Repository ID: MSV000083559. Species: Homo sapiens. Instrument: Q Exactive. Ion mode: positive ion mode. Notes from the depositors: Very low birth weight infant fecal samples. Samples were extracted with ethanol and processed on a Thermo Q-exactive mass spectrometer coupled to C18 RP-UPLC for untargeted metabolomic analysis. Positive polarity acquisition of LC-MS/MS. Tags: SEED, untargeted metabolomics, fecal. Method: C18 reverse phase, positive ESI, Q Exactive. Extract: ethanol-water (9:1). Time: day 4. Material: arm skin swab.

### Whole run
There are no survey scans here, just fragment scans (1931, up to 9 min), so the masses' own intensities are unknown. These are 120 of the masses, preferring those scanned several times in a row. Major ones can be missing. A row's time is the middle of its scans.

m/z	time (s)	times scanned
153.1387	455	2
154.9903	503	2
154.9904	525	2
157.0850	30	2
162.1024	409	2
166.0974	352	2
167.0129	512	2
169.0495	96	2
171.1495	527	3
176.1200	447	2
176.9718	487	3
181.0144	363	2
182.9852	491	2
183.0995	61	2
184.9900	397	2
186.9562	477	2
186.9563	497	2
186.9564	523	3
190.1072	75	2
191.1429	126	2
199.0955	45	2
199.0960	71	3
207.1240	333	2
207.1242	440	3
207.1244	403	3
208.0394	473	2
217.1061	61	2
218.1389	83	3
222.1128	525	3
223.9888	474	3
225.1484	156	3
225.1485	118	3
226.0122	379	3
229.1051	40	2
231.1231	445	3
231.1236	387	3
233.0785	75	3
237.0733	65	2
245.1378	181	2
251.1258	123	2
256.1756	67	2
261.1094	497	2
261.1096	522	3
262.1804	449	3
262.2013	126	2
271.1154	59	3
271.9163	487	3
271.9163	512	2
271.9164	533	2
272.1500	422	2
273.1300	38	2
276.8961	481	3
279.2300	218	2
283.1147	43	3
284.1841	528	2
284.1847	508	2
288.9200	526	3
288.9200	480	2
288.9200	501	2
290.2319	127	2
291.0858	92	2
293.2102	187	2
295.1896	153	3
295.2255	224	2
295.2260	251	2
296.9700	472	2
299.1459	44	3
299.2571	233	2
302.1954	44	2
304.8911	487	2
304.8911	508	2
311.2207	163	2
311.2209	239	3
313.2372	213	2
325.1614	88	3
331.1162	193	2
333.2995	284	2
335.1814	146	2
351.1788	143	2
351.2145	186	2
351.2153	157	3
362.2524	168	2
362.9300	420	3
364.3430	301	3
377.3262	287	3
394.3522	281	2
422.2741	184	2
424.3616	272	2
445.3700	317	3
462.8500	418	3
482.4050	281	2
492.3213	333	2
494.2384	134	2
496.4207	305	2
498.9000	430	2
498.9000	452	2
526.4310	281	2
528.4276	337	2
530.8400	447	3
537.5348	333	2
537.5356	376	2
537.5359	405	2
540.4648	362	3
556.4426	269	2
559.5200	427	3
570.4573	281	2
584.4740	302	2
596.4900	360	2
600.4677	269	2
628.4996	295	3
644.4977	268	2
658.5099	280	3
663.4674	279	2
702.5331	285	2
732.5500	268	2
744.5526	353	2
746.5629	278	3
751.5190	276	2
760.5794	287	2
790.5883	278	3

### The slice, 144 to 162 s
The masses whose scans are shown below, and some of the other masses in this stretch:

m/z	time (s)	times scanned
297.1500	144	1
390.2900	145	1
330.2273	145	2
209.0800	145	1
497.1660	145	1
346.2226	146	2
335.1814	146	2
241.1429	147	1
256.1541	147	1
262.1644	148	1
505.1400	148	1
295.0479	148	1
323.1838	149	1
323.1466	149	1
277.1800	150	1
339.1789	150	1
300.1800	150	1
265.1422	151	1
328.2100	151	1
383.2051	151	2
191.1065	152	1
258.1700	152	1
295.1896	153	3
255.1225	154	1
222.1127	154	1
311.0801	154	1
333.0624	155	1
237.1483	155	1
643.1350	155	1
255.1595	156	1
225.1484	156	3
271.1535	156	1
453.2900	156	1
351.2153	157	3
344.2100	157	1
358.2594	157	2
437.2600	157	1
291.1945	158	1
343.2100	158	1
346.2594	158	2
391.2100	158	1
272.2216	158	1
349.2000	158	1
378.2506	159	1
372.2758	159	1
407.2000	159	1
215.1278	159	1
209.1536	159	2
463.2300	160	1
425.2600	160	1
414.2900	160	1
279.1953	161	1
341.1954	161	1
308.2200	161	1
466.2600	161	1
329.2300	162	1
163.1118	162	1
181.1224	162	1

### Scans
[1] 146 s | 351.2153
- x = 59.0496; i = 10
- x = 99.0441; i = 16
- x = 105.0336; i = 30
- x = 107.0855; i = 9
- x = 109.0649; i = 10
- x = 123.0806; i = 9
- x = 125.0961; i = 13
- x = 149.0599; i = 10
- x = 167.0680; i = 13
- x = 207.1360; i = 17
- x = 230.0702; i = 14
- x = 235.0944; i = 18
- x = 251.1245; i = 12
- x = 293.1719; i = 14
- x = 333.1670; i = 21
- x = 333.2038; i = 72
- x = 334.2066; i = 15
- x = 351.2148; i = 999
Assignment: Ion C18H32NaO5+, likely [M+Na]+ of C18H32O5; structure open.
Annotated peaks: 59.0496: C3H7O+; 99.0441: C5H7O2+; 105.0336: C7H5O+; 107.0855: C8H11+; 109.0649: C7H9O+; 123.0806: C8H11O+; 125.0961: C8H13O+; 149.0599: C9H9O2+; 167.0680: C7H12NaO3+ (C11H20O2 lost); 207.1360: C11H20NaO2+ (C7H12O3 lost); 235.0944: C11H16NaO4+ (C7H16O lost); 251.1245: C12H20NaO4+ (C6H12O lost); 293.1719: C15H26NaO4+ (C3H6O lost); 333.2038: C18H30NaO4+ (H2O lost); 351.2148: C18H32NaO5+ (precursor)

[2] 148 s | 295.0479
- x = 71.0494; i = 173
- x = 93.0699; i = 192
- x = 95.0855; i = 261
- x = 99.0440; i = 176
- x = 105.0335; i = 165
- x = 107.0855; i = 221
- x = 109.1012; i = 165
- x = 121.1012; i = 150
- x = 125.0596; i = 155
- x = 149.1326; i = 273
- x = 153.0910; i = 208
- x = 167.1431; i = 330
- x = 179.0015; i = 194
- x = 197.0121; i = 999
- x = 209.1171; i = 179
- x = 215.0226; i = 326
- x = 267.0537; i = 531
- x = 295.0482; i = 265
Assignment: Neutral losses: CO to 267.0537. Low-mass fragments fit 109.1012 C8H13+, 107.0855 C8H11+, 95.0855 C7H11+, 93.0699 C7H9+, 71.0494 C4H7O+.

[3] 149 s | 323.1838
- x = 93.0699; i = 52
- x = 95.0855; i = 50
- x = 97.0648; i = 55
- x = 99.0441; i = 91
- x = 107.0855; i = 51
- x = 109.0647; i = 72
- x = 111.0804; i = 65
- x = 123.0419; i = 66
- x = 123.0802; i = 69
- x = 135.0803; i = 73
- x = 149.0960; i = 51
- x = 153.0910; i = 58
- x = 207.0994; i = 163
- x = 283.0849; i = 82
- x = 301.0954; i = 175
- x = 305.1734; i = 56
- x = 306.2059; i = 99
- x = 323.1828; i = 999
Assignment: Neutral losses: H2O to 305.1734. Low-mass fragments fit 107.0855 C8H11+, 95.0855 C7H11+, 93.0699 C7H9+.

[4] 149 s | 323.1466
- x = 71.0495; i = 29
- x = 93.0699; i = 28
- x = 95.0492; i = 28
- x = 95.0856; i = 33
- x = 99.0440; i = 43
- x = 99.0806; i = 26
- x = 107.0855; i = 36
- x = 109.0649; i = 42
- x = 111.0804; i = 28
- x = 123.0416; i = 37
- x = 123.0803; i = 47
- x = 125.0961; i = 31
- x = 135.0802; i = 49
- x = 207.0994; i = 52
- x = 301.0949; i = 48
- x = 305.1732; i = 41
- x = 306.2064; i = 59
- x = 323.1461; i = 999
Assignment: Ion C15H24NaO6+, likely [M+Na]+ of C15H24O6; structure open.
Annotated peaks: 71.0495: C4H7O+; 93.0699: C7H9+; 95.0492: C6H7O+; 95.0856: C7H11+; 99.0440: C5H7O2+; 99.0806: C6H11O+; 107.0855: C8H11+; 109.0649: C7H9O+; 111.0804: C7H11O+; 123.0416: C5H8NaO2+; 123.0803: C8H11O+; 125.0961: C8H13O+ (C7H11NaO5 lost); 135.0802: C9H11O+ (C6H13NaO5 lost); 207.0994: C10H16NaO3+ (C5H8O3 lost); 323.1461: C15H24NaO6+ (precursor)

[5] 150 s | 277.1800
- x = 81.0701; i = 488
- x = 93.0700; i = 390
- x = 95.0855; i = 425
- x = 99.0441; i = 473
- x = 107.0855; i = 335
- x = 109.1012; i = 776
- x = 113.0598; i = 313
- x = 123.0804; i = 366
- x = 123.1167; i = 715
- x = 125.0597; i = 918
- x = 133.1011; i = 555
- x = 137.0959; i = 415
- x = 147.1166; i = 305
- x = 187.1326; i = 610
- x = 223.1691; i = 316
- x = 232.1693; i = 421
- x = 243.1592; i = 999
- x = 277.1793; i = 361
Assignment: Ion formula C17H25O3+; adduct and structure open.
Annotated peaks: 81.0701: C6H9+ (C11H16O3 lost); 93.0700: C7H9+ (C10H16O3 lost); 95.0855: C7H11+ (C10H14O3 lost); 99.0441: C5H7O2+ (C12H18O lost); 107.0855: C8H11+ (C9H14O3 lost); 109.1012: C8H13+ (C9H12O3 lost); 113.0598: C6H9O2+ (C11H16O lost); 123.0804: C8H11O+ (C9H14O2 lost); 123.1167: C9H15+ (C8H10O3 lost); 125.0597: C7H9O2+ (C10H16O lost); 133.1011: C10H13+ (C7H12O3 lost); 137.0959: C9H13O+ (C8H12O2 lost); 147.1166: C11H15+ (C6H10O3 lost); 187.1326: C10H19O3+ (C7H6 lost); 223.1691: C14H23O2+ (C3H2O lost); 277.1793: C17H25O3+ (precursor)

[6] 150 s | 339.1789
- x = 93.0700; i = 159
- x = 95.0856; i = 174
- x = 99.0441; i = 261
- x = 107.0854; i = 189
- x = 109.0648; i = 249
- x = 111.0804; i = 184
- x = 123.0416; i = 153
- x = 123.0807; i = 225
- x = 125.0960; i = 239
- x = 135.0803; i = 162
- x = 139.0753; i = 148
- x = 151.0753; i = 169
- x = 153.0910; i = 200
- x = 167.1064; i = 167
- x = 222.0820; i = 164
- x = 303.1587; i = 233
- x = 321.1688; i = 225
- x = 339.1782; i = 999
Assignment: Ion formula C18H27O6+; adduct and structure open.
Annotated peaks: 93.0700: C7H9+; 95.0856: C7H11+; 99.0441: C5H7O2+; 107.0854: C8H11+; 109.0648: C7H9O+; 111.0804: C7H11O+; 123.0807: C8H11O+; 125.0960: C8H13O+; 135.0803: C9H11O+; 139.0753: C8H11O2+; 151.0753: C9H11O2+ (C9H16O4 lost); 153.0910: C9H13O2+ (C9H14O4 lost); 167.1064: C10H15O2+ (C8H12O4 lost); 303.1587: C18H23O4+ (2 H2O lost); 321.1688: C18H25O5+ (H2O lost); 339.1782: C18H27O6+ (precursor)

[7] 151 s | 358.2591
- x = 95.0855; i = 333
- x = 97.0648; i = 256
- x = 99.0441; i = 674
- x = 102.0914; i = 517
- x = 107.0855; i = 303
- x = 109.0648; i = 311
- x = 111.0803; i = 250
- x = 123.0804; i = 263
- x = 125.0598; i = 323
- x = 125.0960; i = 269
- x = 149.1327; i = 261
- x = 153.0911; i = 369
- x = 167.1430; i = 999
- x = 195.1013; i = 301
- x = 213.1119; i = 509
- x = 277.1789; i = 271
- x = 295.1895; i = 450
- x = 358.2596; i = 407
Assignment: Ion formula probably C19H36NO5+.
Annotated peaks: 95.0855: C7H11+; 97.0648: C6H9O+; 99.0441: C5H7O2+; 102.0914: C5H12NO+; 107.0855: C8H11+; 109.0648: C7H9O+; 111.0803: C7H11O+; 123.0804: C8H11O+; 125.0598: C7H9O2+; 125.0960: C8H13O+; 149.1327: C11H17+; 153.0911: C9H13O2+; 167.1430: C11H19O+ (C8H17NO4 lost); 195.1013: C11H15O3+; 213.1119: C11H17O4+ (C8H19NO lost); 277.1789: C17H25O3+; 295.1895: C17H27O4+; 358.2596: C19H36NO5+ (precursor)

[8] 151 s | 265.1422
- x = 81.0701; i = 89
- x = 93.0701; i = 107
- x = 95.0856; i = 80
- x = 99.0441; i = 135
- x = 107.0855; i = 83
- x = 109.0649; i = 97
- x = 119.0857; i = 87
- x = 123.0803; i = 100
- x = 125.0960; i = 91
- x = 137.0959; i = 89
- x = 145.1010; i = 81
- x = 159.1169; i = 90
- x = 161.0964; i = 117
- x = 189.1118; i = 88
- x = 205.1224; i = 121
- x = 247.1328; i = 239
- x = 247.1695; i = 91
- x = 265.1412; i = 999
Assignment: Appears at about the same time as scan 4, and together they fit one molecule, C15H24O6, as [M+Na]+ there and [M+H-2H2O]+ here. From this scan alone: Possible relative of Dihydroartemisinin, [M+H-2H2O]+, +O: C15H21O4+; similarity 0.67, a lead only. Tentative formulas, best first: C15H21O4+ 0.87. Assuming C15H21O4+: assigned ions: 247.1328 C15H19O3+, 205.1224 C13H17O2+, 189.1118 C9H17O4+, 161.0964 C11H13O+, 159.1169 C12H15+, 145.1010 C11H13+, 137.0959 C9H13O+, 125.0960 C8H13O+, 123.0803 C8H11O+, 119.0857 C9H11+, 109.0649 C7H9O+, 107.0855 C8H11+, 99.0441 C5H7O2+, 95.0856 C7H11+, 93.0701 C7H9+, 81.0701 C6H9+. Neutral losses: H2O to 247.1328, C2H4O2 to 205.1224.

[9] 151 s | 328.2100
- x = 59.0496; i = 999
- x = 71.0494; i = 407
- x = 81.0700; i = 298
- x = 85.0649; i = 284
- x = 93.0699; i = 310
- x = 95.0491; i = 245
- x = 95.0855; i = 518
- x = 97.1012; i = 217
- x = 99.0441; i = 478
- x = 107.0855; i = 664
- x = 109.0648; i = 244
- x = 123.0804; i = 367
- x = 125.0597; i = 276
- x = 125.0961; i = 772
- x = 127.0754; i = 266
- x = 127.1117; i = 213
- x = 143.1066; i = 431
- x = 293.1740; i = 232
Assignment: Ion formula probably C17H30NO5+. This ion alone may not settle the call.
Annotated peaks: 59.0496: C3H7O+; 71.0494: C4H7O+; 81.0700: C6H9+; 85.0649: C5H9O+; 93.0699: C7H9+; 95.0491: C6H7O+; 95.0855: C7H11+; 97.1012: C7H13+; 99.0441: C5H7O2+; 107.0855: C8H11+; 109.0648: C7H9O+; 123.0804: C8H11O+; 125.0597: C7H9O2+; 125.0961: C8H13O+; 127.0754: C7H11O2+; 127.1117: C8H15O+; 143.1066: C8H15O2+ (C9H15NO3 lost); 293.1740: C17H25O4+ (H2O + NH3 lost)

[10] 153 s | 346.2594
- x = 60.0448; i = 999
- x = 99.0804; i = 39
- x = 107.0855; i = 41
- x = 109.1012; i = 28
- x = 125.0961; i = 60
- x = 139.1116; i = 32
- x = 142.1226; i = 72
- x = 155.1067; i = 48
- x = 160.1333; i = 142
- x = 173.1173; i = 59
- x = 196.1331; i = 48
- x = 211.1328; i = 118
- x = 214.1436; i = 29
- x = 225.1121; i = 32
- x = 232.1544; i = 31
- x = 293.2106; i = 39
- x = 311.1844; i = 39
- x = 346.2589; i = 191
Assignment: Elutes with scan 1, and the two masses fit one molecule, C18H32O5, as [M+Na]+ there and [M+NH4]+ here. That would make the ion C18H36NO5+.
Annotated peaks: 107.0855: C8H11+; 125.0961: C8H13O+; 155.1067: C9H15O2+ (C9H21NO3 lost); 160.1333: C8H18NO2+ (C10H18O3 lost); 173.1173: C9H17O3+ (C9H19NO2 lost); 346.2589: C18H36NO5+ (precursor)

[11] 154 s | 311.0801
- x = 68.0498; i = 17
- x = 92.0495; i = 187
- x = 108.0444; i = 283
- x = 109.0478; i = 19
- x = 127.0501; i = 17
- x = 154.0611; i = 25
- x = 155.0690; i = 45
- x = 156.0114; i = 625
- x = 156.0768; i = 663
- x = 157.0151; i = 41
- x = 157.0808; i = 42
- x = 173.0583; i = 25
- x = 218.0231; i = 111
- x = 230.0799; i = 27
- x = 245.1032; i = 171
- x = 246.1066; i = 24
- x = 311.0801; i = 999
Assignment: Neutral formula C12H14N4O4S ([M+H]+); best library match Sulfadimethoxine, SMILES COc1cc(NS(=O)(=O)c2ccc(N)cc2)nc(OC)n1. Could also be Sulfadoxine (COc1ncnc(NS(=O)(=O)c2ccc(N)cc2)c1OC). Belongs to Benzenoids / Benzene and substituted derivatives.
Annotated peaks: 92.0495: C6H6N+; 108.0444: C6H6NO+; 127.0501: C5H7N2O2+ (C7H8N2O2S lost); 154.0611: C6H8N3O2+ (C6H7NO2S lost); 156.0114: C6H6NO2S+ (C6H9N3O2 lost); 156.0768: C6H10N3O2+ (C6H5NO2S lost); 218.0231: C6H8N3O4S+ (C6H7N lost); 245.1032: C12H13N4O2+ (H2O2S lost); 311.0801: C12H15N4O4S+ (precursor)

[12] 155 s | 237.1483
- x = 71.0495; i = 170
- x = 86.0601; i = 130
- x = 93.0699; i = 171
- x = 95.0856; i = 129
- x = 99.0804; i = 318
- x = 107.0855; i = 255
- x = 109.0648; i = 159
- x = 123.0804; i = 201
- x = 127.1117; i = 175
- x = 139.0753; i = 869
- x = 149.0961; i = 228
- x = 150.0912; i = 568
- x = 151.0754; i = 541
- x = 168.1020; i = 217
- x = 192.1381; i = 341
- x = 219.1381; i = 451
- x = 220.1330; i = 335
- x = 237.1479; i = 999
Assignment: Ion C14H21O3+, likely [M+H]+ of C14H20O3; structure open.
Annotated peaks: 71.0495: C4H7O+ (C10H14O2 lost); 93.0699: C7H9+ (C7H12O3 lost); 95.0856: C7H11+ (C7H10O3 lost); 99.0804: C6H11O+ (C8H10O2 lost); 107.0855: C8H11+ (C6H10O3 lost); 109.0648: C7H9O+ (C7H12O2 lost); 123.0804: C8H11O+ (C6H10O2 lost); 127.1117: C8H15O+ (C6H6O2 lost); 139.0753: C8H11O2+ (C6H10O lost); 149.0961: C10H13O+ (C4H8O2 lost); 151.0754: C9H11O2+ (C5H10O lost); 219.1381: C14H19O2+ (H2O lost); 237.1479: C14H21O3+ (precursor)

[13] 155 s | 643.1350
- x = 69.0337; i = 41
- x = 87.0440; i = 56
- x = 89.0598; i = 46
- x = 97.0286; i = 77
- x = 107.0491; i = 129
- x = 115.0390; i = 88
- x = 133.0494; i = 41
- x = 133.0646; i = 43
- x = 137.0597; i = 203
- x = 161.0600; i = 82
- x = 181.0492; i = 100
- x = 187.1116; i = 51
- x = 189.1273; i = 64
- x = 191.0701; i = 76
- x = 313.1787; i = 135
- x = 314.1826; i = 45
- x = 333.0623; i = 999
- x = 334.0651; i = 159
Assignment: Comes out with scan 11, and together they fit one molecule, C12H14N4O4S, as [M+H]+ there and [2M+Na]+ here. Likely Sulfadimethoxine, COc1cc(NS(=O)(=O)c2ccc(N)cc2)nc(OC)n1 (C12H14N4O4S, [2M+Na]+). Likely class: Benzene and substituted derivatives. This ion alone may not settle the call.
Annotated peaks: 69.0337: C4H5O+; 87.0440: C4H7O2+; 89.0598: C4H9O2+; 97.0286: C5H5O2+; 107.0491: C7H7O+; 115.0390: C5H7O3+; 133.0646: C9H9O+; 187.1116: C13H15O+; 189.1273: C13H17O+

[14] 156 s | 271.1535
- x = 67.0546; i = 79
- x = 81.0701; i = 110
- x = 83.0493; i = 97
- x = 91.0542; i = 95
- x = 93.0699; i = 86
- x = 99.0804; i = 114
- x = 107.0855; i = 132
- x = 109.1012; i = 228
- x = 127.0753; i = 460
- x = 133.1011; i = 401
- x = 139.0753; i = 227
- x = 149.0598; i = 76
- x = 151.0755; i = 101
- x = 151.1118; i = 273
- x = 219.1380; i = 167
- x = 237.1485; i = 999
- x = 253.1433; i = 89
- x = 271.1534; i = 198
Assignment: Ion formula probably C14H23O5+. This scan alone may not settle the call.
Annotated peaks: 67.0546: C5H7+; 81.0701: C6H9+ (C8H14O5 lost); 83.0493: C5H7O+ (C9H16O4 lost); 91.0542: C7H7+ (C7H16O5 lost); 93.0699: C7H9+ (C7H14O5 lost); 99.0804: C6H11O+ (C8H12O4 lost); 107.0855: C8H11+ (C6H12O5 lost); 109.1012: C8H13+ (C6H10O5 lost); 127.0753: C7H11O2+ (C7H12O3 lost); 133.1011: C10H13+ (C4H10O5 lost); 139.0753: C8H11O2+ (C6H12O3 lost); 149.0598: C9H9O2+; 151.0755: C9H11O2+ (C5H12O3 lost); 151.1118: C10H15O+ (C4H8O4 lost); 253.1433: C14H21O4+ (H2O lost); 271.1534: C14H23O5+ (precursor)

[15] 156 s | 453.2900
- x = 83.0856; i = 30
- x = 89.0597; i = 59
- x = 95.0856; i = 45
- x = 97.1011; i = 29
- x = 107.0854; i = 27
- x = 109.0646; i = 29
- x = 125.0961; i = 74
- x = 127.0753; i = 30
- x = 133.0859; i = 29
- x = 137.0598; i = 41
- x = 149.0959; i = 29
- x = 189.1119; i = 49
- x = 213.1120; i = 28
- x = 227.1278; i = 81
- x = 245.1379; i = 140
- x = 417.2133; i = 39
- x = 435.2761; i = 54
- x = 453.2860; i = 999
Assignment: Low-mass fragments fit 107.0854 C8H11+, 97.1011 C7H13+, 95.0856 C7H11+, 89.0597 C4H9O2+, 83.0856 C6H11+. Possible markers: 89.0597 (polyethylene glycol unit).

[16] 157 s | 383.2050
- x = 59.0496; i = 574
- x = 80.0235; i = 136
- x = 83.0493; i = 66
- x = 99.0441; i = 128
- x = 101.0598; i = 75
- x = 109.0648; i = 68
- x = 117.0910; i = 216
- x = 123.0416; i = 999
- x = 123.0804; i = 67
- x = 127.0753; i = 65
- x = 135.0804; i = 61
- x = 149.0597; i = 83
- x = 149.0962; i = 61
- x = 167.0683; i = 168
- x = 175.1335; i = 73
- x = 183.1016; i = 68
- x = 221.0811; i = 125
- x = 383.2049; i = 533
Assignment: Ion formula probably C18H32NaO7+. This ion alone may not settle the call.
Annotated peaks: 59.0496: C3H7O+; 83.0493: C5H7O+; 99.0441: C5H7O2+; 101.0598: C5H9O2+; 109.0648: C7H9O+; 117.0910: C6H13O2+; 123.0416: C5H8NaO2+; 123.0804: C8H11O+; 127.0753: C7H11O2+; 135.0804: C9H11O+; 149.0597: C9H9O2+; 149.0962: C10H13O+; 167.0683: C7H12NaO3+; 175.1335: C9H19O3+; 183.1016: C10H15O3+; 383.2049: C18H32NaO7+ (precursor)

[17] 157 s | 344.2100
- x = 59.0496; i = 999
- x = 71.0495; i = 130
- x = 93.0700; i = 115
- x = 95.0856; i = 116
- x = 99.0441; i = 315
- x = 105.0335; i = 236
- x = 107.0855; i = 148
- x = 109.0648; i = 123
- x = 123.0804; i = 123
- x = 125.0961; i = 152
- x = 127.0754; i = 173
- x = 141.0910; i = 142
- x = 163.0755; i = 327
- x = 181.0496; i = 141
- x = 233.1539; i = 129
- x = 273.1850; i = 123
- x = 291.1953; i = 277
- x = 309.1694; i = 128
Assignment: Low-mass fragments fit 107.0855 C8H11+, 95.0856 C7H11+, 93.0700 C7H9+, 71.0495 C4H7O+, 59.0496 C3H7O+.

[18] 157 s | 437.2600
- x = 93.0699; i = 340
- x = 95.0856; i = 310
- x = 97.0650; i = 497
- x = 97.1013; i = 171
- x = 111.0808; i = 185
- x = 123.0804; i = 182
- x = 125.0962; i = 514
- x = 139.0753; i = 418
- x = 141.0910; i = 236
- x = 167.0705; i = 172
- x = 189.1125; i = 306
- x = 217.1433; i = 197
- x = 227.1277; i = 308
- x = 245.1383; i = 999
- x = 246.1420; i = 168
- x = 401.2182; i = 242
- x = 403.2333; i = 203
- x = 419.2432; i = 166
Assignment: Low-mass fragments fit 111.0808 C7H11O+, 97.1013 C7H13+, 95.0856 C7H11+, 93.0699 C7H9+.

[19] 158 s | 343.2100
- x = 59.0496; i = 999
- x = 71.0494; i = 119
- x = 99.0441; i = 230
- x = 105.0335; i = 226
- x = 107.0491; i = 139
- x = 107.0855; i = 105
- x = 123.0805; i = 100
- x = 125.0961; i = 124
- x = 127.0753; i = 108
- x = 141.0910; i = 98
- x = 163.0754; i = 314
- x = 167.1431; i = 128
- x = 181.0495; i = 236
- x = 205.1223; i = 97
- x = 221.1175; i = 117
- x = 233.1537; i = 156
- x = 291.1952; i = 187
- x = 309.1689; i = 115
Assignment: Ion formula probably C18H31O6+.
Annotated peaks: 59.0496: C3H7O+; 71.0494: C4H7O+; 99.0441: C5H7O2+; 105.0335: C7H5O+; 107.0491: C7H7O+; 107.0855: C8H11+; 123.0805: C8H11O+; 125.0961: C8H13O+; 127.0753: C7H11O2+; 141.0910: C8H13O2+; 163.0754: C10H11O2+; 167.1431: C11H19O+ (C7H12O5 lost); 181.0495: C9H9O4+; 233.1537: C15H21O2+; 309.1689: C17H25O5+

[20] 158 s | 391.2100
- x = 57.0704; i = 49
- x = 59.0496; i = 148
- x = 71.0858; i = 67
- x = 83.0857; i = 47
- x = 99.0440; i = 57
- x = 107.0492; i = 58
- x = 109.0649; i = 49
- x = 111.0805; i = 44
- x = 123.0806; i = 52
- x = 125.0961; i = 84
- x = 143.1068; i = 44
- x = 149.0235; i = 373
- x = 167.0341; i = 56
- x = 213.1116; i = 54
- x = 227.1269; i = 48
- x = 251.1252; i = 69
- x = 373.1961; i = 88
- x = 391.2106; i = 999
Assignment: Ion C22H31O6+, likely [M+H]+ of C22H30O6; structure open. This scan alone may not settle the call.
Annotated peaks: 57.0704: C4H9+; 59.0496: C3H7O+; 71.0858: C5H11+; 83.0857: C6H11+; 99.0440: C5H7O2+; 107.0492: C7H7O+; 109.0649: C7H9O+; 111.0805: C7H11O+; 123.0806: C8H11O+; 125.0961: C8H13O+; 143.1068: C8H15O2+; 149.0235: C8H5O3+; 167.0341: C8H7O4+; 213.1116: C11H17O4+ (C11H14O2 lost); 227.1269: C12H19O4+ (C10H12O2 lost); 391.2106: C22H31O6+ (precursor)

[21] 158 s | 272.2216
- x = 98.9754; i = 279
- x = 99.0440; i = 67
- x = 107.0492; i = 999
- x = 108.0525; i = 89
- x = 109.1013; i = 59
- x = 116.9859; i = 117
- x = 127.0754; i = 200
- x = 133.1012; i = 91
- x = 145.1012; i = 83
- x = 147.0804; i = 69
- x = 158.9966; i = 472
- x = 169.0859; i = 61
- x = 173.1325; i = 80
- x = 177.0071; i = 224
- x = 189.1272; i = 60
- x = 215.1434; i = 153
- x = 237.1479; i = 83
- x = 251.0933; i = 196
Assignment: Ion C15H30NO3+, likely [M+NH4]+ of C15H26O3; structure open. Some main peaks are unassigned, so the spectrum may be mixed.

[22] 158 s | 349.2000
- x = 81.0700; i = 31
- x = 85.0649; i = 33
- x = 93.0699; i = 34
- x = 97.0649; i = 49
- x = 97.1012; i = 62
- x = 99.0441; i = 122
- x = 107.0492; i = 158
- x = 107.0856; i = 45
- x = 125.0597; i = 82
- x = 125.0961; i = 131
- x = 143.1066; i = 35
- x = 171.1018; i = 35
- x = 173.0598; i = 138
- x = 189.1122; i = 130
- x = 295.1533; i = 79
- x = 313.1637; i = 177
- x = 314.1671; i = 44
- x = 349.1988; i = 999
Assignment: Ion C18H30NaO5+, likely [M+Na]+ of C18H30O5; structure open. This ion alone may not settle the call.
Annotated peaks: 81.0700: C6H9+; 85.0649: C5H9O+; 93.0699: C7H9+; 97.0649: C6H9O+; 97.1012: C7H13+; 99.0441: C5H7O2+; 107.0492: C7H7O+; 107.0856: C8H11+; 125.0597: C7H9O2+; 125.0961: C8H13O+; 143.1066: C8H15O2+; 171.1018: C9H15O3+ (C9H15NaO2 lost); 173.0598: C11H9O2+; 189.1122: C9H17O4+ (C9H13NaO lost); 349.1988: C18H30NaO5+ (precursor)

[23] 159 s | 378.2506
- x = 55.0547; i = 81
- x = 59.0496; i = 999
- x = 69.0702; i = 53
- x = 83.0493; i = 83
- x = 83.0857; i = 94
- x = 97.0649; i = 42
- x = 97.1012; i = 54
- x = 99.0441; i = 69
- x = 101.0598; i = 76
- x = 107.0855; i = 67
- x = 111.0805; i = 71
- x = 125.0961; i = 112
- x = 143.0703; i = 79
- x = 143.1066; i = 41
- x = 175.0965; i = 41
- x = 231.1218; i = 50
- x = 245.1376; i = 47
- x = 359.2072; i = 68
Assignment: Ion C18H36NO7+, likely [M+NH4]+ of C18H32O7; structure open.
Annotated peaks: 55.0547: C4H7+; 59.0496: C3H7O+; 69.0702: C5H9+; 83.0493: C5H7O+; 83.0857: C6H11+; 97.0649: C6H9O+; 97.1012: C7H13+; 99.0441: C5H7O2+; 101.0598: C5H9O2+; 107.0855: C8H11+; 111.0805: C7H11O+; 125.0961: C8H13O+; 143.0703: C7H11O3+; 143.1066: C8H15O2+; 175.0965: C8H15O4+; 231.1218: C11H19O5+ (C7H17NO2 lost); 245.1376: C12H21O5+ (C6H15NO2 lost)

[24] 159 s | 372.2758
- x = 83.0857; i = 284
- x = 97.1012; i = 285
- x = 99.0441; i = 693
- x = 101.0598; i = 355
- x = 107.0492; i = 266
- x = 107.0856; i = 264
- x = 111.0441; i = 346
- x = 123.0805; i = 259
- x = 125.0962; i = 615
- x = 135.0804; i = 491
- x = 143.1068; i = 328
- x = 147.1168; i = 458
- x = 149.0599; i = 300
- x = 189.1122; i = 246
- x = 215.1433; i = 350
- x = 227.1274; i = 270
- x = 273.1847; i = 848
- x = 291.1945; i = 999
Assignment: Ion C20H38NO5+, likely [M+NH4]+ of C20H34O5; structure open. This scan alone may not settle the call.
Annotated peaks: 83.0857: C6H11+; 97.1012: C7H13+; 99.0441: C5H7O2+; 101.0598: C5H9O2+; 107.0492: C7H7O+; 107.0856: C8H11+; 111.0441: C6H7O2+; 123.0805: C8H11O+; 125.0962: C8H13O+; 135.0804: C9H11O+; 143.1068: C8H15O2+; 147.1168: C11H15+; 149.0599: C9H9O2+; 189.1122: C9H17O4+ (C11H21NO lost); 227.1274: C12H19O4+ (C8H19NO lost); 273.1847: C18H25O2+; 291.1945: C18H27O3+

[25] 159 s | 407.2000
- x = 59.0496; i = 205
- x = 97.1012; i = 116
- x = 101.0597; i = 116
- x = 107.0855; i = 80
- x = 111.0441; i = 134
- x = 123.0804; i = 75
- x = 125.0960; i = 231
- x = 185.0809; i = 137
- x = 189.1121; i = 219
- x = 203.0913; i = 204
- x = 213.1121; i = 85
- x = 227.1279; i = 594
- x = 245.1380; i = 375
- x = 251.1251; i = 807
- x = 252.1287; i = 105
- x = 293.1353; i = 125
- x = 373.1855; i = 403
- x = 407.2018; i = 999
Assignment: Low-mass fragments fit 107.0855 C8H11+, 97.1012 C7H13+, 59.0496 C3H7O+.

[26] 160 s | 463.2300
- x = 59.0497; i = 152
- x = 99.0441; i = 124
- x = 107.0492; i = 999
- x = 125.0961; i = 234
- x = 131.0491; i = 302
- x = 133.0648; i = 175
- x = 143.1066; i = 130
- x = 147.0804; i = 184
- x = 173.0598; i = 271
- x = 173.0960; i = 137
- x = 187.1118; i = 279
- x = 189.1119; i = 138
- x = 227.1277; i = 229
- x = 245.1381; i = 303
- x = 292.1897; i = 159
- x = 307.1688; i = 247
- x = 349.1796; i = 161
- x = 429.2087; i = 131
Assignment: Ion C25H35O8+, likely [M+H]+ of C25H34O8; structure open. This scan alone may not settle the call.
Annotated peaks: 59.0497: C3H7O+; 99.0441: C5H7O2+; 107.0492: C7H7O+; 125.0961: C8H13O+; 131.0491: C9H7O+; 133.0648: C9H9O+; 143.1066: C8H15O2+; 147.0804: C10H11O+; 173.0598: C11H9O2+; 173.0960: C12H13O+; 187.1118: C13H15O+; 189.1119: C9H17O4+; 227.1277: C12H19O4+; 245.1381: C12H21O5+; 349.1796: C23H25O3+

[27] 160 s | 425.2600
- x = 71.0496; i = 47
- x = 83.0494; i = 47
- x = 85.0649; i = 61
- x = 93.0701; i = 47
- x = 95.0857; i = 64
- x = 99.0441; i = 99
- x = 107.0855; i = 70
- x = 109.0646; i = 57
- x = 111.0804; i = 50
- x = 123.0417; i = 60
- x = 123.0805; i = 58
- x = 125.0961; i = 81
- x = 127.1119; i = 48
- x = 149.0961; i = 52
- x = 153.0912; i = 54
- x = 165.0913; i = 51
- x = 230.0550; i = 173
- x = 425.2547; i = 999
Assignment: Low-mass fragments fit 107.0855 C8H11+, 95.0857 C7H11+, 93.0701 C7H9+, 83.0494 C5H7O+, 71.0496 C4H7O+.

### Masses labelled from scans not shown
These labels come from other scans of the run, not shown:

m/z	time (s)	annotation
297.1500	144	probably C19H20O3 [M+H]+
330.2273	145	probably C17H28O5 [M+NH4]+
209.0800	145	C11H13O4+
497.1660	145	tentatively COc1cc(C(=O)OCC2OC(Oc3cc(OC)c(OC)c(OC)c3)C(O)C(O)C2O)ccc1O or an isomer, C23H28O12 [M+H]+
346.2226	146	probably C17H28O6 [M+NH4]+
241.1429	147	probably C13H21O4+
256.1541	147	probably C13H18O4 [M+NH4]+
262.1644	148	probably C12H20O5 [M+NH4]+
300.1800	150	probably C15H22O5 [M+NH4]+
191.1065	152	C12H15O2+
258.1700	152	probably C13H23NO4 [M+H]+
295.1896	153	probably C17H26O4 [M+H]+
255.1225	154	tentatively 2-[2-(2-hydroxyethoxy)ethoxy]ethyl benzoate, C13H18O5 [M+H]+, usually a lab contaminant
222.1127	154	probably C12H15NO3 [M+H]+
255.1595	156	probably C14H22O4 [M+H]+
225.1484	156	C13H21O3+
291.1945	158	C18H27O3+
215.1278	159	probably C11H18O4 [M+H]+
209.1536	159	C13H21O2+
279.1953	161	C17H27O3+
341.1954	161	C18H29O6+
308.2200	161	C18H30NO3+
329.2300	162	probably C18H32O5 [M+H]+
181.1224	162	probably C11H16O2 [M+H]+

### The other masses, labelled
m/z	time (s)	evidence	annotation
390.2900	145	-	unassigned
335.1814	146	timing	probably [M+Na]+ of the molecule that gives 330.2273 (C17H28O5)
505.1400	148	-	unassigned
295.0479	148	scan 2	unassigned
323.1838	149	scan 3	unassigned
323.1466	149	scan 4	probably C15H24O6 [M+Na]+
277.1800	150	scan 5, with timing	probably [M+H-H2O]+ of the molecule that gives 295.1896 (C17H26O4)
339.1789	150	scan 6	C18H27O6+
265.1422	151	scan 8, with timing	probably [M+H-2H2O]+ of the molecule that gives 323.1466 (C15H24O6)
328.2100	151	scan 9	tentatively C17H30NO5+
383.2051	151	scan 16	tentatively C18H32NaO7+
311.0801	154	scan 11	putatively Sulfadimethoxine or an isomer, C12H14N4O4S [M+H]+, often an added standard
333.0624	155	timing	probably [M+Na]+ of the molecule that gives 311.0801 (putatively Sulfadimethoxine or an isomer), often an added standard
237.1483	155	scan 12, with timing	probably [M+H-H2O]+ of the molecule that gives 255.1595 (C14H22O4)
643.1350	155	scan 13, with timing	probably [2M+Na]+ of the molecule that gives 311.0801 (putatively Sulfadimethoxine or an isomer), often an added standard
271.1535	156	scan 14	tentatively C14H23O5+
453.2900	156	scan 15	unassigned
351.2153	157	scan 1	probably C18H32O5 [M+Na]+
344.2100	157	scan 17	unassigned
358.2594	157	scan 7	tentatively C19H36NO5+
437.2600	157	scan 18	unassigned
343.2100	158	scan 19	tentatively C18H31O6+
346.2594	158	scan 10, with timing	probably [M+NH4]+ of the molecule that gives 351.2153 (C18H32O5)
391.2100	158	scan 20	probably C22H30O6 [M+H]+
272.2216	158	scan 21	probably C15H26O3 [M+NH4]+ (the spectrum may be mixed)
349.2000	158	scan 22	probably C18H30O5 [M+Na]+
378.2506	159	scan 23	probably C18H32O7 [M+NH4]+
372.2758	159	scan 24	probably C20H34O5 [M+NH4]+
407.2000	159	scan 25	unassigned
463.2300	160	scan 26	probably C25H34O8 [M+H]+
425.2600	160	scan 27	unassigned
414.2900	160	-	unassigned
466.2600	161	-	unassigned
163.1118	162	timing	probably [M+H-H2O]+ of the molecule that gives 181.1224 (C11H16O2)

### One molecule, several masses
- At 145 s, 2 masses probably come from one molecule, C17H28O5: 330.2273 [M+NH4]+ and 335.1814 [M+Na]+.
- At 149 s, 2 masses probably come from one molecule, C15H24O6: 323.1466 [M+Na]+ and 265.1422 [M+H-2H2O]+.
- At 153 s, 2 masses probably come from one molecule, C17H26O4: 295.1896 [M+H]+ and 277.1800 [M+H-H2O]+.
- At 154 s, 3 masses probably come from one molecule, putatively Sulfadimethoxine or an isomer (C12H14N4O4S), often an added standard: 311.0801 [M+H]+, 333.0624 [M+Na]+ and 643.1350 [2M+Na]+.
- At 156 s, 2 masses probably come from one molecule, C14H22O4: 255.1595 [M+H]+ and 237.1483 [M+H-H2O]+.
- At 157 s, 2 masses probably come from one molecule, C18H32O5: 351.2153 [M+Na]+ and 346.2594 [M+NH4]+.
- At 162 s, 2 masses probably come from one molecule, C11H16O2: 181.1224 [M+H]+ and 163.1118 [M+H-H2O]+.